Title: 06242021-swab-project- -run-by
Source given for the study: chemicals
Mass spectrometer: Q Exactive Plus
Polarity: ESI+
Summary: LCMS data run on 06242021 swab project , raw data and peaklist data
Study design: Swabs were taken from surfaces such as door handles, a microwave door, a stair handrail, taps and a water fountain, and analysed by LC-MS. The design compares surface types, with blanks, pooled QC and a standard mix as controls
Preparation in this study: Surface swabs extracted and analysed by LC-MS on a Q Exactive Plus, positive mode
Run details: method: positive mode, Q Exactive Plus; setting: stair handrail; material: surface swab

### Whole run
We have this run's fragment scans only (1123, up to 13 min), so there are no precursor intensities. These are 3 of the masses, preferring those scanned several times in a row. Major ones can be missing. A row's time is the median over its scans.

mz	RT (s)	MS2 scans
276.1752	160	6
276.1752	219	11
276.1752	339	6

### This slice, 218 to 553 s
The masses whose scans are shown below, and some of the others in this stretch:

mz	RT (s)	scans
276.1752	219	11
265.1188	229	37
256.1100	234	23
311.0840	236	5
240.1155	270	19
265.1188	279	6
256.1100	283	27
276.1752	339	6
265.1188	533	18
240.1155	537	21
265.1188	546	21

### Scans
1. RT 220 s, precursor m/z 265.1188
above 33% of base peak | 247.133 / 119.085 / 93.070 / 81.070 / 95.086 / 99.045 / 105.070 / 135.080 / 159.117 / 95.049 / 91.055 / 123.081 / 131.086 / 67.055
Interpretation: Composition C13H17N2O4+; not identified further. A better scan would help confirm this.

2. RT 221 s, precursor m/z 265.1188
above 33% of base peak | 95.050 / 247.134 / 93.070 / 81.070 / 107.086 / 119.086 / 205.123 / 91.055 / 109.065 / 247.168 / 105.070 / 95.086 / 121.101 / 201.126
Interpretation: Assigned ions: 95.050 C6H7O+, 93.070 C7H9+, 81.070 C6H9+. Ion formula probably C13H17N2O4+.

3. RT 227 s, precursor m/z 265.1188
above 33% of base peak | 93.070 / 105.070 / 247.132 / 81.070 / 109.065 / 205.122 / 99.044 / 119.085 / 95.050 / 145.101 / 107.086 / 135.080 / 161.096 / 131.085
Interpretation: Composition C13H17N2O4+; not identified further. A better scan would help confirm this.

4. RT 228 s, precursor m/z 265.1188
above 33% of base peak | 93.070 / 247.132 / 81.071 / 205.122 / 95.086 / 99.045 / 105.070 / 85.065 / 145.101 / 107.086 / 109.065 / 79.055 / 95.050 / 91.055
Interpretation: Composition C13H17N2O4+; not identified further. A better scan would help confirm this.

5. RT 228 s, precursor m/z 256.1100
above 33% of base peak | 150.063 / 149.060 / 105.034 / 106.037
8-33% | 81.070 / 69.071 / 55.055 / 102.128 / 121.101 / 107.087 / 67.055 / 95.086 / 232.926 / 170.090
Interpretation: By mass alone: 121.101 C9H13+, 102.128 C6H16N+, 67.055 C5H7+. No formula scored well. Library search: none.

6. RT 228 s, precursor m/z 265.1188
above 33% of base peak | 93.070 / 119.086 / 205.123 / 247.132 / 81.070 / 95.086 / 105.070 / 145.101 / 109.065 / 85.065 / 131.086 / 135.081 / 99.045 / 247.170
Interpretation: Composition C13H17N2O4+; not identified further. A better scan would help confirm this.

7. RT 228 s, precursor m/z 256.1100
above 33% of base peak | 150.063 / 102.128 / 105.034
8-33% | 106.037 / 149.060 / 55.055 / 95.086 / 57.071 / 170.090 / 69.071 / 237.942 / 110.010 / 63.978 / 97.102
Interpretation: By mass alone: 102.128 C6H16N+, 97.102 C7H13+, 95.086 C7H11+. No formula scored well. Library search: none.

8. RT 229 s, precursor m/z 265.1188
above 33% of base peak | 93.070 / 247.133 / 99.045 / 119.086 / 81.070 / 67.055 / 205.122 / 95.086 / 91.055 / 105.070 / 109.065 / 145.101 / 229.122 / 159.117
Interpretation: Composition C13H17N2O4+; not identified further. A better scan would help confirm this.

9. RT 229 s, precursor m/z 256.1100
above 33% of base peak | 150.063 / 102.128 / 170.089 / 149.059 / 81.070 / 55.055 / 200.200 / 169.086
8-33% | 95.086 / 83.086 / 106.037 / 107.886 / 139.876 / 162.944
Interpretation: By mass alone: 102.128 C6H16N+, 95.086 C7H11+. No formula scored well. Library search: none.

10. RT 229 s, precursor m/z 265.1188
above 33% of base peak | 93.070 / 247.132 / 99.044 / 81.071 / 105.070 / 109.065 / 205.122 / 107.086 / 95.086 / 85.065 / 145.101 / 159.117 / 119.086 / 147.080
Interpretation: Composition C13H17N2O4+; not identified further. A better scan would help confirm this.

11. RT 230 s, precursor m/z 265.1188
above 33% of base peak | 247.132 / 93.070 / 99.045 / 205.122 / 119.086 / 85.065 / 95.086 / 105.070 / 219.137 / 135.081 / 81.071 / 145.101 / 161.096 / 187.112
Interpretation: Composition C13H17N2O4+; not identified further. A better scan would help confirm this.

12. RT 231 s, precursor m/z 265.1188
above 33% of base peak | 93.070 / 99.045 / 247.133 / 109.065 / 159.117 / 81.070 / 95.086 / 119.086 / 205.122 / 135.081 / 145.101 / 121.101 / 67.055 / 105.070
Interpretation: Composition C13H17N2O4+; not identified further. A better scan would help confirm this.

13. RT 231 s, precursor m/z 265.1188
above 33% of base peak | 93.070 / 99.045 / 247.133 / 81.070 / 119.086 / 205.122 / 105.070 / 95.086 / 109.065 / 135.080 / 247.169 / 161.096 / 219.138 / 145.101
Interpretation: Composition C13H17N2O4+; not identified further. A better scan would help confirm this.

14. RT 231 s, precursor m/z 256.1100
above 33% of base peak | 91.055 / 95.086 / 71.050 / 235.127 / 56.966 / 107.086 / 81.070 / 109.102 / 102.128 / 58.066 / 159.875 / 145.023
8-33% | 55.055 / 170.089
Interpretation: By mass alone: 109.102 C8H13+, 107.086 C8H11+, 95.086 C7H11+, 91.055 C7H7+, 71.050 C4H7O+. No formula scored well. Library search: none.

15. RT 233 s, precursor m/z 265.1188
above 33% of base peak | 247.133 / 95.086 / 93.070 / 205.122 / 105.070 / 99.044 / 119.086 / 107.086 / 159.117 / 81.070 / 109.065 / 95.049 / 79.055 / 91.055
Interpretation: Composition C13H17N2O4+; not identified further. A better scan would help confirm this.

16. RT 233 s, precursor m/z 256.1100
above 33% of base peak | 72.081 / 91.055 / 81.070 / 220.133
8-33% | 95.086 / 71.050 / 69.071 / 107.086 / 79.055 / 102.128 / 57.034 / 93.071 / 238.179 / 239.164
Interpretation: Precursor loses HCl to 220.133. Ion formula probably C13H19ClNO2+. The call may need more than this one scan.
Ranked candidates for C13H18ClNO2 [M+H]+: Radafaxine, CC1NC(C)(C)COC1(O)c1cccc(Cl)c1 (0.12) | hydroxybupropion, CC(NC(C)(C)CO)C(=O)c1cccc(Cl)c1 (0.03) | not listed (0.85)

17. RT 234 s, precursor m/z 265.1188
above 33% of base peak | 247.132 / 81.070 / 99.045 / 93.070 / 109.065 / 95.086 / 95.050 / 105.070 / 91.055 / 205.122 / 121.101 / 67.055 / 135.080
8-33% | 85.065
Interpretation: Composition C13H17N2O4+; not identified further. A better scan would help confirm this.

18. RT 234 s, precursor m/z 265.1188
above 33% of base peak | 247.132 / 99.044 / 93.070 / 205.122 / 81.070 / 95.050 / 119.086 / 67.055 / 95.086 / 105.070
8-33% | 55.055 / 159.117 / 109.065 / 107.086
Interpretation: Composition C13H17N2O4+; not identified further. A better scan would help confirm this.

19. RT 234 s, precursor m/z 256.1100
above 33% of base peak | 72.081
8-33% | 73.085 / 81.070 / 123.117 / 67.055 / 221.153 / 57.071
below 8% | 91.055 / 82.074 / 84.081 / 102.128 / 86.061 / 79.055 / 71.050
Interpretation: By mass alone: 123.117 C9H15+, 102.128 C6H16N+, 91.055 C7H7+, 84.081 C5H10N+, 81.070 C6H9+. No formula scored well. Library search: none.

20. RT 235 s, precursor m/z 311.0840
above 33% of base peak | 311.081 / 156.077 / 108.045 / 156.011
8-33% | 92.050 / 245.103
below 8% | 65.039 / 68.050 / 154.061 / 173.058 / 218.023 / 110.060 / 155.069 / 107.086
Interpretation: Peaks explained: 156.077 C6H10N3O2+, 156.011 C6H6NO2S+, 108.045 C6H6NO+. [M+H]+ of C12H14N4O4S; probably Sulfadimethoxine, COc1cc(NS(=O)(=O)c2ccc(N)cc2)nc(OC)n1 or a near isomer.
Ranked candidates for C12H14N4O4S [M+H]+: Sulfadimethoxine, COc1cc(NS(=O)(=O)c2ccc(N)cc2)nc(OC)n1 (0.37) | Sulfadoxine, COc1ncnc(NS(=O)(=O)c2ccc(N)cc2)c1OC (0.11) | sulphamoprine, COc1cc(OC)nc(NS(=O)(=O)c2ccc(N)cc2)n1 (0.04) | not listed (0.48)

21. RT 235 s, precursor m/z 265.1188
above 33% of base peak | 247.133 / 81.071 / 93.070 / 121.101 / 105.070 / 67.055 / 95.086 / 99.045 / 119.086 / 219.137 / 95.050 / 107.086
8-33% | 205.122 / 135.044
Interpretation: Composition C13H17N2O4+; not identified further. A better scan would help confirm this.

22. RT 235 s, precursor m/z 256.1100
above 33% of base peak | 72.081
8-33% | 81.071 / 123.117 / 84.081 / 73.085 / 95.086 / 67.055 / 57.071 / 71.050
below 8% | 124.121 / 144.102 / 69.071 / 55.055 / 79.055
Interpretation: Ion formula probably C13H19ClNO2+. The call may need more than this one scan.
Ranked candidates for C13H18ClNO2 [M+H]+: Radafaxine, CC1NC(C)(C)COC1(O)c1cccc(Cl)c1 (0.12) | hydroxybupropion, CC(NC(C)(C)CO)C(=O)c1cccc(Cl)c1 (0.03) | not listed (0.85)

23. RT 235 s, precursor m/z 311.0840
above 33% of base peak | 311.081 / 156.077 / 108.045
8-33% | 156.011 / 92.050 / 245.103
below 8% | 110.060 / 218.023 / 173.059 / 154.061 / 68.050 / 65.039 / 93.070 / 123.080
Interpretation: Fragment formulas: 245.103 C12H13N4O2+, 156.077 C6H10N3O2+, 156.011 C6H6NO2S+, 110.060 C6H8NO+, 108.045 C6H6NO+, 92.050 C6H6N+. [M+H]+ of C12H14N4O4S; probably Sulfadimethoxine, COc1cc(NS(=O)(=O)c2ccc(N)cc2)nc(OC)n1 or a near isomer.
Ranked candidates for C12H14N4O4S [M+H]+: Sulfadimethoxine, COc1cc(NS(=O)(=O)c2ccc(N)cc2)nc(OC)n1 (0.37) | Sulfadoxine, COc1ncnc(NS(=O)(=O)c2ccc(N)cc2)c1OC (0.11) | sulphamoprine, COc1cc(OC)nc(NS(=O)(=O)c2ccc(N)cc2)n1 (0.04) | not listed (0.48)

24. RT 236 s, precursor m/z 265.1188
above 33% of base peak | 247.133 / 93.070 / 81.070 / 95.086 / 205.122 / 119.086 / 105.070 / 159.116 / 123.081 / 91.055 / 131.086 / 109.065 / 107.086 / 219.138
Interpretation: Composition C13H17N2O4+; not identified further. A better scan would help confirm this.

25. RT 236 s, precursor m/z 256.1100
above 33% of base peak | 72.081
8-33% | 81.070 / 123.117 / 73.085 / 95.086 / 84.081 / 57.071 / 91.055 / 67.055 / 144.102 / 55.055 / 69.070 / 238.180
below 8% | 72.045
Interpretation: By mass alone: 144.102 C7H14NO2+, 123.117 C9H15+, 84.081 C5H10N+, 81.070 C6H9+, 67.055 C5H7+. No formula scored well. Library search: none.

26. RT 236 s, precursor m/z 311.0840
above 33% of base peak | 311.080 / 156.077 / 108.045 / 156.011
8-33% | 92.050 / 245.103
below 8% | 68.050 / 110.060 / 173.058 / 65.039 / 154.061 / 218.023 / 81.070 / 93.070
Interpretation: Fragment formulas: 156.077 C6H10N3O2+, 156.011 C6H6NO2S+, 108.045 C6H6NO+. [M+H]+ of C12H14N4O4S; probably Sulfadimethoxine, COc1cc(NS(=O)(=O)c2ccc(N)cc2)nc(OC)n1 or a near isomer.
Ranked candidates for C12H14N4O4S [M+H]+: Sulfadimethoxine, COc1cc(NS(=O)(=O)c2ccc(N)cc2)nc(OC)n1 (0.37) | Sulfadoxine, COc1ncnc(NS(=O)(=O)c2ccc(N)cc2)c1OC (0.11) | sulphamoprine, COc1cc(OC)nc(NS(=O)(=O)c2ccc(N)cc2)n1 (0.04) | not listed (0.48)

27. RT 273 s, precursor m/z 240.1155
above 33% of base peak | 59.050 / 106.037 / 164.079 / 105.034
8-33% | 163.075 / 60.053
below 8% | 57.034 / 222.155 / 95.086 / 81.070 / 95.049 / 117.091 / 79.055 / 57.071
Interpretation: Ion formula probably C13H19ClNO+. The call may need more than this one scan.

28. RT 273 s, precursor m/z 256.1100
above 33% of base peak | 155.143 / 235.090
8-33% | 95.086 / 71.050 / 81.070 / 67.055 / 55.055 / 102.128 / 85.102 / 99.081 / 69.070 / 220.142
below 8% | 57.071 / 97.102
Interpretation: By mass alone: 155.143 C10H19O+, 102.128 C6H16N+, 95.086 C7H11+, 81.070 C6H9+, 71.050 C4H7O+. No formula scored well. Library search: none.

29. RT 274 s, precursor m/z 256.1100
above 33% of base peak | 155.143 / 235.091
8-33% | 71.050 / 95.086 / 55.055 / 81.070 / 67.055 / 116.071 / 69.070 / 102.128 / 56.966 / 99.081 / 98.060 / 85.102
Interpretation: Ion formula probably C13H19ClNO2+. The call may need more than this one scan.
Ranked candidates for C13H18ClNO2 [M+H]+: Radafaxine, CC1NC(C)(C)COC1(O)c1cccc(Cl)c1 (0.12) | hydroxybupropion, CC(NC(C)(C)CO)C(=O)c1cccc(Cl)c1 (0.03) | not listed (0.85)

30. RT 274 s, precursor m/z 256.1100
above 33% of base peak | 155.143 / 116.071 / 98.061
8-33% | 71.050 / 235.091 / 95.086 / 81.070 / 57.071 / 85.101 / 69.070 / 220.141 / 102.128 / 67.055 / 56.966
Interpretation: Ion formula probably C13H19ClNO2+. The call may need more than this one scan.
Ranked candidates for C13H18ClNO2 [M+H]+: Radafaxine, CC1NC(C)(C)COC1(O)c1cccc(Cl)c1 (0.12) | hydroxybupropion, CC(NC(C)(C)CO)C(=O)c1cccc(Cl)c1 (0.03) | not listed (0.85)

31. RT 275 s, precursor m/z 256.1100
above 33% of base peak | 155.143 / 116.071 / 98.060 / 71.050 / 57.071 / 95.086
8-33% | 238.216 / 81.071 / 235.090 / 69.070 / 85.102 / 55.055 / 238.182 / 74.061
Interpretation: By mass alone: 155.143 C10H19O+, 116.071 C5H10NO2+, 98.060 C5H8NO+. Ranked ion formulas (unconfirmed): C13H19ClNO2+ 0.12. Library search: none.

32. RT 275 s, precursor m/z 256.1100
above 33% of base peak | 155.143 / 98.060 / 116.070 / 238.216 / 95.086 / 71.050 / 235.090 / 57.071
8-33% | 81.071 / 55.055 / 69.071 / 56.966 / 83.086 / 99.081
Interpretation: By mass alone: 155.143 C10H19O+, 116.070 C5H10NO2+, 98.060 C5H8NO+. No formula scored well. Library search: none.

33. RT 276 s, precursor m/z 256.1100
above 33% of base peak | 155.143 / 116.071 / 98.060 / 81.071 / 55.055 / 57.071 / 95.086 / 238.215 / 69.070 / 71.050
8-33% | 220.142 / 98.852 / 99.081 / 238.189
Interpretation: By mass alone: 116.071 C5H10NO2+, 99.081 C6H11O+, 98.060 C5H8NO+. No formula scored well. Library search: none.

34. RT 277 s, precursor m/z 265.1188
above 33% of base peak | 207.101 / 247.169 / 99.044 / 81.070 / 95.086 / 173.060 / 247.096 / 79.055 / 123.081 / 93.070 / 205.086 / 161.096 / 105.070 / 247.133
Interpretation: Composition C13H17N2O4+; not identified further. A better scan would help confirm this.

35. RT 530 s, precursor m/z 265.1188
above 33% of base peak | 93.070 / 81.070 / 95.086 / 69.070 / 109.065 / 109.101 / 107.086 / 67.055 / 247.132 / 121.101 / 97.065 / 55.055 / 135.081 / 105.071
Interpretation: Composition C13H17N2O4+; not identified further.

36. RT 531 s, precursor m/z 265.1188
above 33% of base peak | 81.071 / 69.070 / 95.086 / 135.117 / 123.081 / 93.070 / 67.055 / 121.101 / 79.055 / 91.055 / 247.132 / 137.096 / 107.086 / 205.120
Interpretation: Composition C13H17N2O4+; not identified further.

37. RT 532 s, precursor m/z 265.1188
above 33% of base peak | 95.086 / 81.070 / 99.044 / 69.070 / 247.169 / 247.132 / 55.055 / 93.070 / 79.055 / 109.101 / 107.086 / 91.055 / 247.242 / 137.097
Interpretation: Peaks explained: 99.044 C5H7O2+, 95.086 C7H11+, 81.070 C6H9+, 69.070 C5H9+. Composition C13H17N2O4+; not identified further.

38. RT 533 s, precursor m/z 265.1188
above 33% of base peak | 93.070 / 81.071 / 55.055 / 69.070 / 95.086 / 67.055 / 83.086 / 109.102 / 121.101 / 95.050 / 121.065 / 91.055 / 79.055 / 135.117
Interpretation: Peaks explained: 93.070 C7H9+, 81.071 C6H9+. Composition C13H17N2O4+; not identified further.

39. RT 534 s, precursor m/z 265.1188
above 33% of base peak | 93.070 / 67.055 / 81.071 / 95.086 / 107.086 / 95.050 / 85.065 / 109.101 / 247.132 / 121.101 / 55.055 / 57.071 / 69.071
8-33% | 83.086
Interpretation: Assigned product ions: 107.086 C8H11+, 95.086 C7H11+, 95.050 C6H7O+, 93.070 C7H9+, 81.071 C6H9+, 67.055 C5H7+. Composition C13H17N2O4+; not identified further.

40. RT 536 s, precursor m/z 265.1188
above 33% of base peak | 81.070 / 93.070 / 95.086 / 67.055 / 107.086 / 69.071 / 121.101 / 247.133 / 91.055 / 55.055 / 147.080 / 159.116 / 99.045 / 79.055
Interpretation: Fragment formulas: 107.086 C8H11+, 95.086 C7H11+, 93.070 C7H9+, 81.070 C6H9+, 69.071 C5H9+, 67.055 C5H7+. Composition C13H17N2O4+; not identified further.

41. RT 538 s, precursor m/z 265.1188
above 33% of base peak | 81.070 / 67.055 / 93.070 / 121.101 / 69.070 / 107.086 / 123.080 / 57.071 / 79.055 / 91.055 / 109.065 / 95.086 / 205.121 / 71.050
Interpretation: Assigned ions: 121.101 C9H13+, 93.070 C7H9+, 81.070 C6H9+, 67.055 C5H7+. Composition C13H17N2O4+; not identified further.

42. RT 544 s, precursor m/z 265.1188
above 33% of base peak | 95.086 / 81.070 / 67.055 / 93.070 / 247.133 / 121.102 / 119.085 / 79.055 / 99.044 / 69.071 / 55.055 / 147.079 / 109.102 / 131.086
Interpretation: Assigned ions: 95.086 C7H11+, 81.070 C6H9+, 67.055 C5H7+. Composition C13H17N2O4+; not identified further.

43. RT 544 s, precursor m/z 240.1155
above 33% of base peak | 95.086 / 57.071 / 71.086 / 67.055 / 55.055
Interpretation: Assigned ions: 95.086 C7H11+, 71.086 C5H11+, 67.055 C5H7+, 57.071 C4H9+. Composition C13H19ClNO+; not identified further.

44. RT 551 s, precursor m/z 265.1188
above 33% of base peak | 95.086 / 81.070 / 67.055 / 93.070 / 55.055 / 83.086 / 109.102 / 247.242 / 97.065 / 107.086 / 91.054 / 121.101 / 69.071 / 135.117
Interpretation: Fragments: 95.086 C7H11+, 81.070 C6H9+. Composition C13H17N2O4+; not identified further.

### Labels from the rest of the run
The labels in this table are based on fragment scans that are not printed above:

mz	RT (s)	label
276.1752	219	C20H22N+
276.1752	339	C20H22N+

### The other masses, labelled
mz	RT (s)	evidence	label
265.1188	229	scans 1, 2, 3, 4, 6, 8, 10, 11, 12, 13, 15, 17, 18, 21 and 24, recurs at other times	probably C13H17N2O4+ (perhaps background, or a peak's tail)
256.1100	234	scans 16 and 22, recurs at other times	tentatively C13H19ClNO2+ (perhaps background, or a peak's tail)
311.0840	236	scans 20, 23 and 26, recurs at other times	likely Sulfadimethoxine or an isomer, C12H14N4O4S [M+H]+, often an added standard (perhaps background, or a peak's tail)
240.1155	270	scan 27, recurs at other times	tentatively C13H19ClNO+ (perhaps background, or a peak's tail)
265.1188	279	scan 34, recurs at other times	probably C13H17N2O4+ (perhaps background, or a peak's tail)
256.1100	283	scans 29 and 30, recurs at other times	tentatively C13H19ClNO2+ (perhaps background, or a peak's tail)
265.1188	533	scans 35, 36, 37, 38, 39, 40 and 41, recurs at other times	C13H17N2O4+ (perhaps background, or a peak's tail)
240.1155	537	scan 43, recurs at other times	C13H19ClNO+ (perhaps background, or a peak's tail)
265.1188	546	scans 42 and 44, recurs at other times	C13H17N2O4+ (perhaps background, or a peak's tail)